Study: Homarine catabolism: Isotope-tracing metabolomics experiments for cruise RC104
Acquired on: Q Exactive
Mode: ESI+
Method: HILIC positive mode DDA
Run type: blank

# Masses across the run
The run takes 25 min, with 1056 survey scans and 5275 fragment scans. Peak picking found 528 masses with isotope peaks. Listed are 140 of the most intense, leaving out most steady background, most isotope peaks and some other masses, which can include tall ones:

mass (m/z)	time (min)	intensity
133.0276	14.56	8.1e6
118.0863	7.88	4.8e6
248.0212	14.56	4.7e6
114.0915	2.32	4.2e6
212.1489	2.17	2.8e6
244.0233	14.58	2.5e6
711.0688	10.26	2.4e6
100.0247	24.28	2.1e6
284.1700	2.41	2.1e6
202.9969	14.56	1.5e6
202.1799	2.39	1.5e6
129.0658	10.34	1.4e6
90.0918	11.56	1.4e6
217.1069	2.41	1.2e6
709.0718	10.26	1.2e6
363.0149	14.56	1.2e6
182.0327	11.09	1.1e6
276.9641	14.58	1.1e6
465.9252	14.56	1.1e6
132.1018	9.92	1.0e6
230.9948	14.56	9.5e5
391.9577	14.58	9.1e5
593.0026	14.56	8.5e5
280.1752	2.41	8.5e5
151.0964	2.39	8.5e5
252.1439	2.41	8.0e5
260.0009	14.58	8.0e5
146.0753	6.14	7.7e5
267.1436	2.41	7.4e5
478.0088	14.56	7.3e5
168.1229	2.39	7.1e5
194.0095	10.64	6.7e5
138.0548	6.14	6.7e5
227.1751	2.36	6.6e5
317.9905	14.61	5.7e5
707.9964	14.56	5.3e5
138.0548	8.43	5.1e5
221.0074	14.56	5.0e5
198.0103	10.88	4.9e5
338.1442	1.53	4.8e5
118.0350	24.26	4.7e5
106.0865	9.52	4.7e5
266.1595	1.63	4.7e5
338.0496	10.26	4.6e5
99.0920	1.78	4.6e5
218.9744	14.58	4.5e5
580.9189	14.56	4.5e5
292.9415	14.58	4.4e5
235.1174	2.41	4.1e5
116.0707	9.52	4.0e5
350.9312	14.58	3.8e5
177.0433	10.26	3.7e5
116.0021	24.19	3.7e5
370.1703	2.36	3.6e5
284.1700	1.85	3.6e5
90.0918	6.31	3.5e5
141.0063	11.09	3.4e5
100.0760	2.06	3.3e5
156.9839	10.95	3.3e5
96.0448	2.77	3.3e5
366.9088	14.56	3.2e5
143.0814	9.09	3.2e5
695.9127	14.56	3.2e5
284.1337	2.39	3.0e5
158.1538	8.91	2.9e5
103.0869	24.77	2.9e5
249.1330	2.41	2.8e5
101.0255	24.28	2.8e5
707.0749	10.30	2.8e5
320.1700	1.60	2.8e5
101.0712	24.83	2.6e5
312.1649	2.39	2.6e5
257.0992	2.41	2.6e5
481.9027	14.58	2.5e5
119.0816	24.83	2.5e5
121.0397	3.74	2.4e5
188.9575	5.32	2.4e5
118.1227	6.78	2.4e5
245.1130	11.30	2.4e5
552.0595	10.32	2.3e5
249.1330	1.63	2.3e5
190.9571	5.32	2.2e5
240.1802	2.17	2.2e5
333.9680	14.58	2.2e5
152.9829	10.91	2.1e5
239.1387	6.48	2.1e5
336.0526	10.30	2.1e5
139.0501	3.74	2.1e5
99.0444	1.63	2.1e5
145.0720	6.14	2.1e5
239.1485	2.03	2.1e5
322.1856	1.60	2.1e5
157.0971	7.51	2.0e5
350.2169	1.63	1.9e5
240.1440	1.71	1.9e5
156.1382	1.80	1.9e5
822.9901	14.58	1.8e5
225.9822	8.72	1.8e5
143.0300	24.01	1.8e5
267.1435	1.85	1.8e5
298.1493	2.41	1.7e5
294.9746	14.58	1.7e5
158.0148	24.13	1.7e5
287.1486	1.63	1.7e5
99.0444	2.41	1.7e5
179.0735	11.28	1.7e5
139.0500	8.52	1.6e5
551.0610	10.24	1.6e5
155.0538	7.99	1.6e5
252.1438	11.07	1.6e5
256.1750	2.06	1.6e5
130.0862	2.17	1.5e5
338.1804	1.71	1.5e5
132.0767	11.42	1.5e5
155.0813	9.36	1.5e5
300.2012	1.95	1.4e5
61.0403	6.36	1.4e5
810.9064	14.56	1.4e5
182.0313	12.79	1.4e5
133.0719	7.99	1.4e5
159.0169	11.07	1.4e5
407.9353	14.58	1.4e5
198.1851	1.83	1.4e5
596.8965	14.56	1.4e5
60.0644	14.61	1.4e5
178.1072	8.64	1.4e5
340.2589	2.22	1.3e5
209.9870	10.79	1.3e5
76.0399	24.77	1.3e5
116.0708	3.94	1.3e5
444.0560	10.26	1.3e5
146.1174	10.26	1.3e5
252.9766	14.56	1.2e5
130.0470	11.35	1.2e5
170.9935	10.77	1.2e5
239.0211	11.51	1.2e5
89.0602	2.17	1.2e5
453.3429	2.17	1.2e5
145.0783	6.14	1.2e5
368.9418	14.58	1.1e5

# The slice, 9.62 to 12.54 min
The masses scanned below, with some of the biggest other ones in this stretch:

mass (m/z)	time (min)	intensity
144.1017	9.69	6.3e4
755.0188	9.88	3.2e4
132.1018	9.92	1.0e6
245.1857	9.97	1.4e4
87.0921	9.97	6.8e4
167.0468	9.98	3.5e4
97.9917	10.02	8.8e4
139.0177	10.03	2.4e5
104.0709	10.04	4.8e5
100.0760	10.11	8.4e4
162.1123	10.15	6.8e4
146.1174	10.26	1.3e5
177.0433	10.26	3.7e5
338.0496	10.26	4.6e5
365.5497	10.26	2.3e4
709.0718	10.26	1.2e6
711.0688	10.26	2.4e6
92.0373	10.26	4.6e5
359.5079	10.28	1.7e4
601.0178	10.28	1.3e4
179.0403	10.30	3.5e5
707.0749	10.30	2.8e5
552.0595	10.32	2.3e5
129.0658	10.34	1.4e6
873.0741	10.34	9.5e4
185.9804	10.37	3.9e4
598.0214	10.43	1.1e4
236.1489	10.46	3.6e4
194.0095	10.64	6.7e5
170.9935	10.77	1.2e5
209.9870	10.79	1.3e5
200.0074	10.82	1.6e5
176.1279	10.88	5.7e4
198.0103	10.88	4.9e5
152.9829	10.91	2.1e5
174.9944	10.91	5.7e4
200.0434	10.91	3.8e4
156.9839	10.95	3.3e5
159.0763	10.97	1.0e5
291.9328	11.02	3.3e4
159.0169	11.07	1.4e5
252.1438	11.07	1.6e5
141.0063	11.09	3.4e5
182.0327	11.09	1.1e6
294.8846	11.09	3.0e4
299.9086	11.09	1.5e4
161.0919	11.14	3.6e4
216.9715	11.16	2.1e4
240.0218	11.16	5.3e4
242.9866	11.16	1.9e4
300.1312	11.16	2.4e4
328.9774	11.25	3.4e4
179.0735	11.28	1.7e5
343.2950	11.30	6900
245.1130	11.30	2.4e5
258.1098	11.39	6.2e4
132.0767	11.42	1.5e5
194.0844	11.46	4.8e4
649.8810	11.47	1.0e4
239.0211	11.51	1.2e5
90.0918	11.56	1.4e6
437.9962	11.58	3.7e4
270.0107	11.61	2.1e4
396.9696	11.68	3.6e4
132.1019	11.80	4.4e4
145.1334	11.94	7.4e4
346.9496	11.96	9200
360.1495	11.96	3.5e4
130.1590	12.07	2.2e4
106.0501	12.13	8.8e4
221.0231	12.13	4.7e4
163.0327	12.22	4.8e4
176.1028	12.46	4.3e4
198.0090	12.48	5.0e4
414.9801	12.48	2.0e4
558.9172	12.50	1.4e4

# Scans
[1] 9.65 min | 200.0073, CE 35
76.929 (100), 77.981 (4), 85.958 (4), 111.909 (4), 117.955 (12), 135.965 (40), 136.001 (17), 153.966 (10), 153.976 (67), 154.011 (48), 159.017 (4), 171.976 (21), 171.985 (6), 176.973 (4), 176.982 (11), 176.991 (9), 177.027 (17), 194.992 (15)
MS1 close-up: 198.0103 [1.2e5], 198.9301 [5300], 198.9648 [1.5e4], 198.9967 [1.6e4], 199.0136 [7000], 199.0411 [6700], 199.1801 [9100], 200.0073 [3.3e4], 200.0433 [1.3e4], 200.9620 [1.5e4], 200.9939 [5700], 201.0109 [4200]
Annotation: Reads as inorganic or metal-containing ion.

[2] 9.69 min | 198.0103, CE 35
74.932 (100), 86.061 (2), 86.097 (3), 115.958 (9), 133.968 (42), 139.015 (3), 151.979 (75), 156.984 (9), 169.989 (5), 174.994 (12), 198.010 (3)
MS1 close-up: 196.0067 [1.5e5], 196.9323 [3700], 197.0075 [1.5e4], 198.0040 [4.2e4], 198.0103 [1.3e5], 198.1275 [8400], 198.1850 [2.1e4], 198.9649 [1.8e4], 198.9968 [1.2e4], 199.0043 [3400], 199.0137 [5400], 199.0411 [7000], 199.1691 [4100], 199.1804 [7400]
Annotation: Reads as inorganic or metal-containing ion.

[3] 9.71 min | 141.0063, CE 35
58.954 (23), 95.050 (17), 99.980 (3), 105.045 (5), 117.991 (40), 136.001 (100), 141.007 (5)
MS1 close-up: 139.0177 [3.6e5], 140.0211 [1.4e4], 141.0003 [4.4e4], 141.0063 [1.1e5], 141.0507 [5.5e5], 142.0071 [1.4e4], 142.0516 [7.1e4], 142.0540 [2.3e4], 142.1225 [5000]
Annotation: Likely magnesium adduct ion: MgC4H6N2Cl+. The spectrum may be mixed.

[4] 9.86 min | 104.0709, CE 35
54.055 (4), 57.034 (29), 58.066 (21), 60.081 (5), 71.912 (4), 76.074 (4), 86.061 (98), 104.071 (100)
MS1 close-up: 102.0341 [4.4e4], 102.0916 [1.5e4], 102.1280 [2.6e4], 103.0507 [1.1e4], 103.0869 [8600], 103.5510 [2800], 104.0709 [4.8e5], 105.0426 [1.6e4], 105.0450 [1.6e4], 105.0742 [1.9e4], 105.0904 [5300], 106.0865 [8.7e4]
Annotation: Likely 3-aminoisobutanoic acid, CC(CN)C(=O)O (C4H9NO2, [M+H]+).
Candidates for C4H9NO2 [M+H]+, with the chance of each:
  0.80 3-aminoisobutanoic acid, CC(CN)C(=O)O
  0.20 not listed
Peaks:
  57.034: C3H5O+
  58.066: C3H8N+
  60.081: C3H10N+
  86.061: C4H8NO+
  104.071: precursor

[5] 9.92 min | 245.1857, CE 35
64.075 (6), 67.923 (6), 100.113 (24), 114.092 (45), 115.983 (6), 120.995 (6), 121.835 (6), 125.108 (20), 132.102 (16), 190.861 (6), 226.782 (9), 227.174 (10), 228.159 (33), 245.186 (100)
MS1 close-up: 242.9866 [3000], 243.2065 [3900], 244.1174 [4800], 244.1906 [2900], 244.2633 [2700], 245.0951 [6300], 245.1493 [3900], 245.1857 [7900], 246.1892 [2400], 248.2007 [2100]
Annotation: C12H25N2O3+; most likely C12H24N2O3 as [M+H]+. No structure assigned.
Candidates for C12H24N2O3 [M+H]+, with the chance of each:
  0.48 N-(6-aminohexanoyl)-6-aminohexanoic acid, NCCCCCC(=O)NCCCCCC(=O)O
  0.09 2-(6-aminohexanoylamino)-4-methylpentanoic acid, CC(C)CC(NC(=O)CCCCCN)C(=O)O
  0.43 not listed
Peaks:
  100.113: C6H14N+
  114.092: C6H12NO+
  125.108: C7H13N2+
  132.102: C6H14NO2+
  228.159: C12H22NO3+
  245.186: precursor

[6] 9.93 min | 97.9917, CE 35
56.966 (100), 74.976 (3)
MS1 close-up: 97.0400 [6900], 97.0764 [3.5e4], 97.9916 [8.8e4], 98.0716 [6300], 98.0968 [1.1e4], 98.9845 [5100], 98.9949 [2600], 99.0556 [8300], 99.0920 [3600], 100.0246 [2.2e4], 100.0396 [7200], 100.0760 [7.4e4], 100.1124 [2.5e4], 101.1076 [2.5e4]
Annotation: Reads as inorganic or metal-containing ion.

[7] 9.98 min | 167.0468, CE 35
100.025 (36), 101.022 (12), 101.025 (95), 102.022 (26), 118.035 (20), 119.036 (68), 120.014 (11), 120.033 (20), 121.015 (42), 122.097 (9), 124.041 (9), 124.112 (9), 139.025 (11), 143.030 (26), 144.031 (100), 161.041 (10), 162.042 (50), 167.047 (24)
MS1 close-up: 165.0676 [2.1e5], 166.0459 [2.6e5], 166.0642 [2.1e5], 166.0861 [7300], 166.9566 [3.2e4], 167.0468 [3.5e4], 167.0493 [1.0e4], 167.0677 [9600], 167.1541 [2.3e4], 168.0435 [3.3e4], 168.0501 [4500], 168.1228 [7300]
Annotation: Ion formula probably C7H12KO2+. Another ion of the same compound would help confirm this. Much of the strong signal is not assigned to this ion. The spectrum may be mixed.

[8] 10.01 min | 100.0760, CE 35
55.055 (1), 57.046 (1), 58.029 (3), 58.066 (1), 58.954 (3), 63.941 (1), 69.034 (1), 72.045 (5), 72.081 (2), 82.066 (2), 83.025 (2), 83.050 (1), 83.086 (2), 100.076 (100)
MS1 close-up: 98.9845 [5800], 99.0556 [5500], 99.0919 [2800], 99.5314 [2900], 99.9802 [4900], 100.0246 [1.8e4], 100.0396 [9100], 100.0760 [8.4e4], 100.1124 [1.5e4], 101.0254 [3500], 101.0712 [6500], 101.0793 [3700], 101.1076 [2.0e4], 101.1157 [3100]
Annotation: C5H10NO+; most likely C5H9NO as [M+H]+. No structure assigned.
Candidates for C5H9NO [M+H]+, with the chance of each:
  0.16 Butyl isocyanate, CCCCN=C=O
  0.07 4-ethylazetidin-2-one, CCC1CC(=O)N1
  0.77 not listed
Peaks:
  55.055: C4H7+
  58.029: C2H4NO+
  58.066: C3H8N+
  69.034: C4H5O+
  72.045: C3H6NO+
  72.081: C4H10N+
  82.066: C5H8N+
  83.050: C5H7O+
  100.076: precursor

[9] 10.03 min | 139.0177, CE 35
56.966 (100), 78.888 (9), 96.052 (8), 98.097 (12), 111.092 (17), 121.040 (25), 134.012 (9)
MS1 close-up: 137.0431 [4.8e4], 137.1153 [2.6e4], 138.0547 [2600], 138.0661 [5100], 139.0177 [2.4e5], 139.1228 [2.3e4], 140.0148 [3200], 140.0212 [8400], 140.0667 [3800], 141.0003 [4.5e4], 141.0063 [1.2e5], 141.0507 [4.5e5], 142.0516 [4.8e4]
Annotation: Reads as inorganic or metal-containing ion.

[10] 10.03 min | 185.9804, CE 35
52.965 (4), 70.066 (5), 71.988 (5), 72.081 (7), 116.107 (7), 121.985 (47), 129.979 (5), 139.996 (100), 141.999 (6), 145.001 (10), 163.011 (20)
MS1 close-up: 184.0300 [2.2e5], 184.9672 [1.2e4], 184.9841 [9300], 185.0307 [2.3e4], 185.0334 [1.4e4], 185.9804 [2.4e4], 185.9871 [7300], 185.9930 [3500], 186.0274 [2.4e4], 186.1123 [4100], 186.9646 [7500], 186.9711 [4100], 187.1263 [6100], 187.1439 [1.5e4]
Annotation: Unknown. The spectrum may be mixed.

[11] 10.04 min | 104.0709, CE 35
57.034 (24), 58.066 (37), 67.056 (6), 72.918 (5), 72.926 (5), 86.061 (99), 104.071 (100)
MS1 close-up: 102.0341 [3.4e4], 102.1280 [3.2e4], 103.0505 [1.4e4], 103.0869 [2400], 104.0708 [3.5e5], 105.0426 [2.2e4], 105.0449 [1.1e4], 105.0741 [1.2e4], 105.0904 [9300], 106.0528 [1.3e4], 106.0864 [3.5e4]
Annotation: Likely 3-aminoisobutanoic acid, CC(CN)C(=O)O (C4H9NO2, [M+H]+).
Candidates for C4H9NO2 [M+H]+, with the chance of each:
  0.80 3-aminoisobutanoic acid, CC(CN)C(=O)O
  0.20 not listed
Peaks:
  57.034: C3H5O+
  58.066: C3H8N+
  86.061: C4H8NO+
  104.071: precursor

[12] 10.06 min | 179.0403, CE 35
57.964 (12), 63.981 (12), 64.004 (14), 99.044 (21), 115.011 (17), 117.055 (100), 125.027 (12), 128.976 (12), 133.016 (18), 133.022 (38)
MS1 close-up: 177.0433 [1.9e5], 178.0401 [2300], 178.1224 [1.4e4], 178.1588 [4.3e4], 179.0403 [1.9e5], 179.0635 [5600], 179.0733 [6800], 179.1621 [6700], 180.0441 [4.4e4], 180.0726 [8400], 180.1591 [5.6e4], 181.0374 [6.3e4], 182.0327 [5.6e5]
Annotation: Unassigned.

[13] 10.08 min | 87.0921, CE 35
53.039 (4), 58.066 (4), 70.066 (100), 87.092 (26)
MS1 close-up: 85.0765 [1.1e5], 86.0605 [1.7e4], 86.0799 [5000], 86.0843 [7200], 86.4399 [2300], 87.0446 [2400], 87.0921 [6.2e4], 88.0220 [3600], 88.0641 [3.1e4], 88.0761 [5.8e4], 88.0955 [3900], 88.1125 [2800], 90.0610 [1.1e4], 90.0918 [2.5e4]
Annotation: C4H11N2+; most likely C4H10N2 as [M+H]+. No structure assigned.
Peaks:
  70.066: C4H8N+
  87.092: precursor

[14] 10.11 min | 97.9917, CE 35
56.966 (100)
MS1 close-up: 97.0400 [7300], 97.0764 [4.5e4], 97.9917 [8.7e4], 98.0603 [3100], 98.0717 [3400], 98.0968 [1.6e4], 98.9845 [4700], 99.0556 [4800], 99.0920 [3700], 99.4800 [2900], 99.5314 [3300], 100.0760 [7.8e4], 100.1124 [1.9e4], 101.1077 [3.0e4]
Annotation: Reads as inorganic or metal-containing ion. A better scan would help confirm this.

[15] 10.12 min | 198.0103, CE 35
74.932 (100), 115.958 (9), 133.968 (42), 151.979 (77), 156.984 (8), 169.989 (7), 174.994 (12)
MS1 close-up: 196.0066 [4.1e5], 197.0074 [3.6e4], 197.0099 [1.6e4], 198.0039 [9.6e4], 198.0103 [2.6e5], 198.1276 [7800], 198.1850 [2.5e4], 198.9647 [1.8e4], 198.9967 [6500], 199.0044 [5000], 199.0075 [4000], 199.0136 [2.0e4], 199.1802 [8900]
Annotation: Reads as inorganic or metal-containing ion.

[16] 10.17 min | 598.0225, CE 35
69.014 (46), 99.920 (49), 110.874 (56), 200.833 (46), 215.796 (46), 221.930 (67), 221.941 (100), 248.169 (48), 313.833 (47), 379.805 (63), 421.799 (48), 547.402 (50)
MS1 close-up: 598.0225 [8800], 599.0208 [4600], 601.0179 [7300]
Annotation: Reads as inorganic or metal-containing ion.

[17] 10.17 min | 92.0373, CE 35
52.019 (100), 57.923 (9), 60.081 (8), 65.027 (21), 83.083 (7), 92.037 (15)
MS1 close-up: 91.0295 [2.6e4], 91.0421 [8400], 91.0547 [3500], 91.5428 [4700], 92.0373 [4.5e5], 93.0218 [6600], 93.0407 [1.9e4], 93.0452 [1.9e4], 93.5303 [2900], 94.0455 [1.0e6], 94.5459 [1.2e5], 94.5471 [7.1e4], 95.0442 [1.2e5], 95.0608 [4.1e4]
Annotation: Neutral losses: HCN to 65.027.

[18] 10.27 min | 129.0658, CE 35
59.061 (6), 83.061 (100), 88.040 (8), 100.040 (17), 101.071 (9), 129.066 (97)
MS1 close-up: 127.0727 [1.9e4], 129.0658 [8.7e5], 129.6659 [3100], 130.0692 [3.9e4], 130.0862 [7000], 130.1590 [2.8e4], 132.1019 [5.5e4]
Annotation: C5H9N2O2+; most likely C5H8N2O2 as [M+H]+. No structure assigned.
Candidates for C5H8N2O2 [M+H]+, with the chance of each:
  0.10 1,2,5,6-tetrahydropyrimidine-6-carboxylic acid, O=C(O)C1CC=NCN1
  0.08 1,2,3,6-tetrahydropyrazine-2-carboxylic acid, O=C(O)C1CN=CCN1
  0.82 not listed
Peaks:
  59.061: C2H7N2+
  83.061: C4H7N2+
  88.040: C3H6NO2+
  100.040: C4H6NO2+
  101.071: C4H9N2O+
  129.066: precursor

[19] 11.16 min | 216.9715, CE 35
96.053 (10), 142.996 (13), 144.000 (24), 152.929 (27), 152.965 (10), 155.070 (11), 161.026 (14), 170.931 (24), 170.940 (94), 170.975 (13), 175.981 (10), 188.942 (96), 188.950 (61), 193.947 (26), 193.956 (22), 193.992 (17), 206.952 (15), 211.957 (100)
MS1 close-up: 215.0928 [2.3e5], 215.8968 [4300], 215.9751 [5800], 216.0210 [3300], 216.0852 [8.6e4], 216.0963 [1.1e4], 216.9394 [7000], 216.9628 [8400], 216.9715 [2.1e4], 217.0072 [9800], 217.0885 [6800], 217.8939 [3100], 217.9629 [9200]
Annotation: Neutral losses: C2H4 to 188.942. The spectrum may be mixed.

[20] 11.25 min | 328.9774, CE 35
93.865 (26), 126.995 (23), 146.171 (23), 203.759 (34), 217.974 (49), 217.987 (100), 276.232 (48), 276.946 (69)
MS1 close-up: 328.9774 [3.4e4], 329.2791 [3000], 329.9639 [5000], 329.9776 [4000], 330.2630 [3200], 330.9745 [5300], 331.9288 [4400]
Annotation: Reads as inorganic or metal-containing ion.

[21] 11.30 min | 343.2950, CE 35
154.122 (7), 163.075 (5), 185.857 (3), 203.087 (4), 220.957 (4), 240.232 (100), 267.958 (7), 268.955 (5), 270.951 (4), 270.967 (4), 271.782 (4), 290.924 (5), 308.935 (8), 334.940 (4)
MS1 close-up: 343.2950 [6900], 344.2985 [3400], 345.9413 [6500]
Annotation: No confident match or formula.

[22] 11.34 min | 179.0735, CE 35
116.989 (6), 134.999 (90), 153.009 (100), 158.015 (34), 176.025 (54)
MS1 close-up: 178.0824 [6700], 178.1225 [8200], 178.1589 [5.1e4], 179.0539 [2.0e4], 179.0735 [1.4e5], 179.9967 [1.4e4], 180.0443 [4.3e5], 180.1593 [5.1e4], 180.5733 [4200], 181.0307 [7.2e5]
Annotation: Ion formula C7H15O3S+; adduct and structure open. A better scan would help confirm this. Much of the strong signal is not assigned to this ion.

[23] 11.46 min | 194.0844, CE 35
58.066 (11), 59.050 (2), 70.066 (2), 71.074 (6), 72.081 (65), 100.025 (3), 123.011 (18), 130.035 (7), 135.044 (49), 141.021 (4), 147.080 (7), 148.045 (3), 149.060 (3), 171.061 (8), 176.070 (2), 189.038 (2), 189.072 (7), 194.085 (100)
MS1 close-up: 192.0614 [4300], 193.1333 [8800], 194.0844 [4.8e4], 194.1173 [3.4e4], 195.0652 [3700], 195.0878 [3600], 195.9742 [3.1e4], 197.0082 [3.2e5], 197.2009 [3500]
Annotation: Ion formula C7H16NO3S+; adduct and structure open. Another ion of the same compound would help confirm this.
Peaks:
  58.066: C3H8N+
  72.081: C4H10N+
  123.011: C3H7O3S+
  194.085: precursor

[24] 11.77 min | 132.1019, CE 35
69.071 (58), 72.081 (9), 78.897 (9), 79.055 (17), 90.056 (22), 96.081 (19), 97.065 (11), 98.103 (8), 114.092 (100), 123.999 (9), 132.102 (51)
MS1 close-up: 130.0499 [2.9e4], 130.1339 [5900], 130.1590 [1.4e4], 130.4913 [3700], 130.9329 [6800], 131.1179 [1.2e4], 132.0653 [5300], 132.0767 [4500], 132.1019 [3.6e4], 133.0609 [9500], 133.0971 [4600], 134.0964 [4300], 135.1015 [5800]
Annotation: C6H13NO2, [M+H]+: Aminocaproic acid or an isomer (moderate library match). NCCCCCC(=O)O.
Peaks:
  69.071: C5H9+
  79.055: C6H7+
  96.081: C6H10N+
  97.065: C6H9O+
  114.092: C6H12NO+
  132.102: precursor

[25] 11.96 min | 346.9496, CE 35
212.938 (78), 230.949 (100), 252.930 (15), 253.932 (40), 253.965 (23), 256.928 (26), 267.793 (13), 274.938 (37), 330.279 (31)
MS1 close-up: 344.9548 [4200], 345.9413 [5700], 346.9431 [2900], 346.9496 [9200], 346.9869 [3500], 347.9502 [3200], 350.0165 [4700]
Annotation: Reads as inorganic or metal-containing ion.

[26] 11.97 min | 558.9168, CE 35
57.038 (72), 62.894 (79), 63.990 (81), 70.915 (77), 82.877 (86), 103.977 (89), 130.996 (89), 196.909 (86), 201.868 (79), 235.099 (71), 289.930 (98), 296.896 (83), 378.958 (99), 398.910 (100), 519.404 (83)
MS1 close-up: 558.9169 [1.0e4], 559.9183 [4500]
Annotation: Reads as inorganic or metal-containing ion.

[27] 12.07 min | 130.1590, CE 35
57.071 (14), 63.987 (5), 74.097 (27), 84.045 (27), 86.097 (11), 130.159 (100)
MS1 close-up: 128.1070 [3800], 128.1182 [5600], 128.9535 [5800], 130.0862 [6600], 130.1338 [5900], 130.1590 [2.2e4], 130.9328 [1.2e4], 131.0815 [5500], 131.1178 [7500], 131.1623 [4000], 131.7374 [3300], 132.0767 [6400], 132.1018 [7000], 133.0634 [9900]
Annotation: Ion formula C8H20N+; adduct and structure open.
Peaks:
  57.071: C4H9+
  74.097: C4H12N+
  86.097: C5H12N+
  130.159: precursor

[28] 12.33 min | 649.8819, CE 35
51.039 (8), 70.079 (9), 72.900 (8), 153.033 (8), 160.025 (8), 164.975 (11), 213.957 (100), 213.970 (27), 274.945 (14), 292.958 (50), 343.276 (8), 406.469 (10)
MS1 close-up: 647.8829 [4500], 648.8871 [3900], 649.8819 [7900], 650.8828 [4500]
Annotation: Reads as inorganic or metal-containing ion.

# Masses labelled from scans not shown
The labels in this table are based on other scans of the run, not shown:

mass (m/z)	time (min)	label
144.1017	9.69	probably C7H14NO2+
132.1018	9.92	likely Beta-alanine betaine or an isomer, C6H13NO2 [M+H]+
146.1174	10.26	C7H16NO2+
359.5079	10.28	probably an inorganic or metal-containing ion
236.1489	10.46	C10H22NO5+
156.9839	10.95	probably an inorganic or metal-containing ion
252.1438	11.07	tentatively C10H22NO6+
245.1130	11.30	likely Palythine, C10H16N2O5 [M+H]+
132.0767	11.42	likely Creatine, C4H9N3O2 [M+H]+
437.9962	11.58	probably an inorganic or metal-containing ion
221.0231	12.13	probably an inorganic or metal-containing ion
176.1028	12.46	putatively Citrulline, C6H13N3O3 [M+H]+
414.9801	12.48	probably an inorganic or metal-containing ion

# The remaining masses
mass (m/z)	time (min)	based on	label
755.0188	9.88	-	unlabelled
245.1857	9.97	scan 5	probably C12H24N2O3 [M+H]+
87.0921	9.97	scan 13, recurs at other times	probably C4H10N2 [M+H]+ (perhaps background, or a peak's tail)
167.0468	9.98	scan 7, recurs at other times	tentatively C7H12KO2+ (the spectrum may be mixed) (perhaps background, or a peak's tail)
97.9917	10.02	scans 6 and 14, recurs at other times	probably an inorganic or metal-containing ion (perhaps background, or a peak's tail)
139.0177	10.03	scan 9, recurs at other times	probably an inorganic or metal-containing ion (perhaps background, or a peak's tail)
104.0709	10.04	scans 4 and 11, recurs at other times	likely 3-aminoisobutanoic acid, C4H9NO2 [M+H]+ (perhaps background, or a peak's tail)
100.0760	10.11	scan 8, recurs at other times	probably C5H9NO [M+H]+ (perhaps background, or a peak's tail)
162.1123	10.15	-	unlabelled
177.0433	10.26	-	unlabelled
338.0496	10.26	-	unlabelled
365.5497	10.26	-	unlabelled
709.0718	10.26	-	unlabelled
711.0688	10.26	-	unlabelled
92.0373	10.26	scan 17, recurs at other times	unlabelled (perhaps background, or a peak's tail)
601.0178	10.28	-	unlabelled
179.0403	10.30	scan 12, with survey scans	probably an isotope peak of 177.0433
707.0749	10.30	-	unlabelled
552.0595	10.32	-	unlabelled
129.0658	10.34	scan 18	probably C5H8N2O2 [M+H]+
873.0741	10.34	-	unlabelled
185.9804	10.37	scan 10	unlabelled
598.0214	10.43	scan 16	probably an inorganic or metal-containing ion
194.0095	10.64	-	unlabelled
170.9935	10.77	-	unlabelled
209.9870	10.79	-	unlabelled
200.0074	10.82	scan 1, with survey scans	probably an isotope peak of 198.0103
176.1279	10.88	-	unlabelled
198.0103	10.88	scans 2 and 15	probably an inorganic or metal-containing ion
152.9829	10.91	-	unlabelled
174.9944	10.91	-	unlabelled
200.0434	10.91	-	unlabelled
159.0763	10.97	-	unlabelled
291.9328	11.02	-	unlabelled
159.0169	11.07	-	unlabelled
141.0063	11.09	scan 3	probably a magnesium adduct ion
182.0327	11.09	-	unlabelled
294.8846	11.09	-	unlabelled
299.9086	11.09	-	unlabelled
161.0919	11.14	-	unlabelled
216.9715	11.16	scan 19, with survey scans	probably an isotope peak of 214.9743
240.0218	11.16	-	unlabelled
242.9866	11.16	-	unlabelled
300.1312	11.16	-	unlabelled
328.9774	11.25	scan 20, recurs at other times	probably an inorganic or metal-containing ion (perhaps background, or a peak's tail)
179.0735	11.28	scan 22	probably C7H15O3S+ (the spectrum may be mixed)
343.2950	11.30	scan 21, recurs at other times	unlabelled (perhaps background, or a peak's tail)
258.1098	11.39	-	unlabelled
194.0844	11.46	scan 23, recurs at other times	probably C7H16NO3S+ (perhaps background, or a peak's tail)
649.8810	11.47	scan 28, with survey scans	probably an isotope peak of 647.8829
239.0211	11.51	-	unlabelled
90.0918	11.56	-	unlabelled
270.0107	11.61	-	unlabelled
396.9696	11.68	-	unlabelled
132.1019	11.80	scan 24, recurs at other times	tentatively Aminocaproic acid or an isomer, C6H13NO2 [M+H]+ (perhaps background, or a peak's tail)
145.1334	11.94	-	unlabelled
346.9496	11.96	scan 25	probably an inorganic or metal-containing ion
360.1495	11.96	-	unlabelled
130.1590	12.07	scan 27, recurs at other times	C8H20N+ (perhaps background, or a peak's tail)
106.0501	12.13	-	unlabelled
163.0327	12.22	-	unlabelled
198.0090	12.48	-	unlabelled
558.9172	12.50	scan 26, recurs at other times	probably an inorganic or metal-containing ion (perhaps background, or a peak's tail)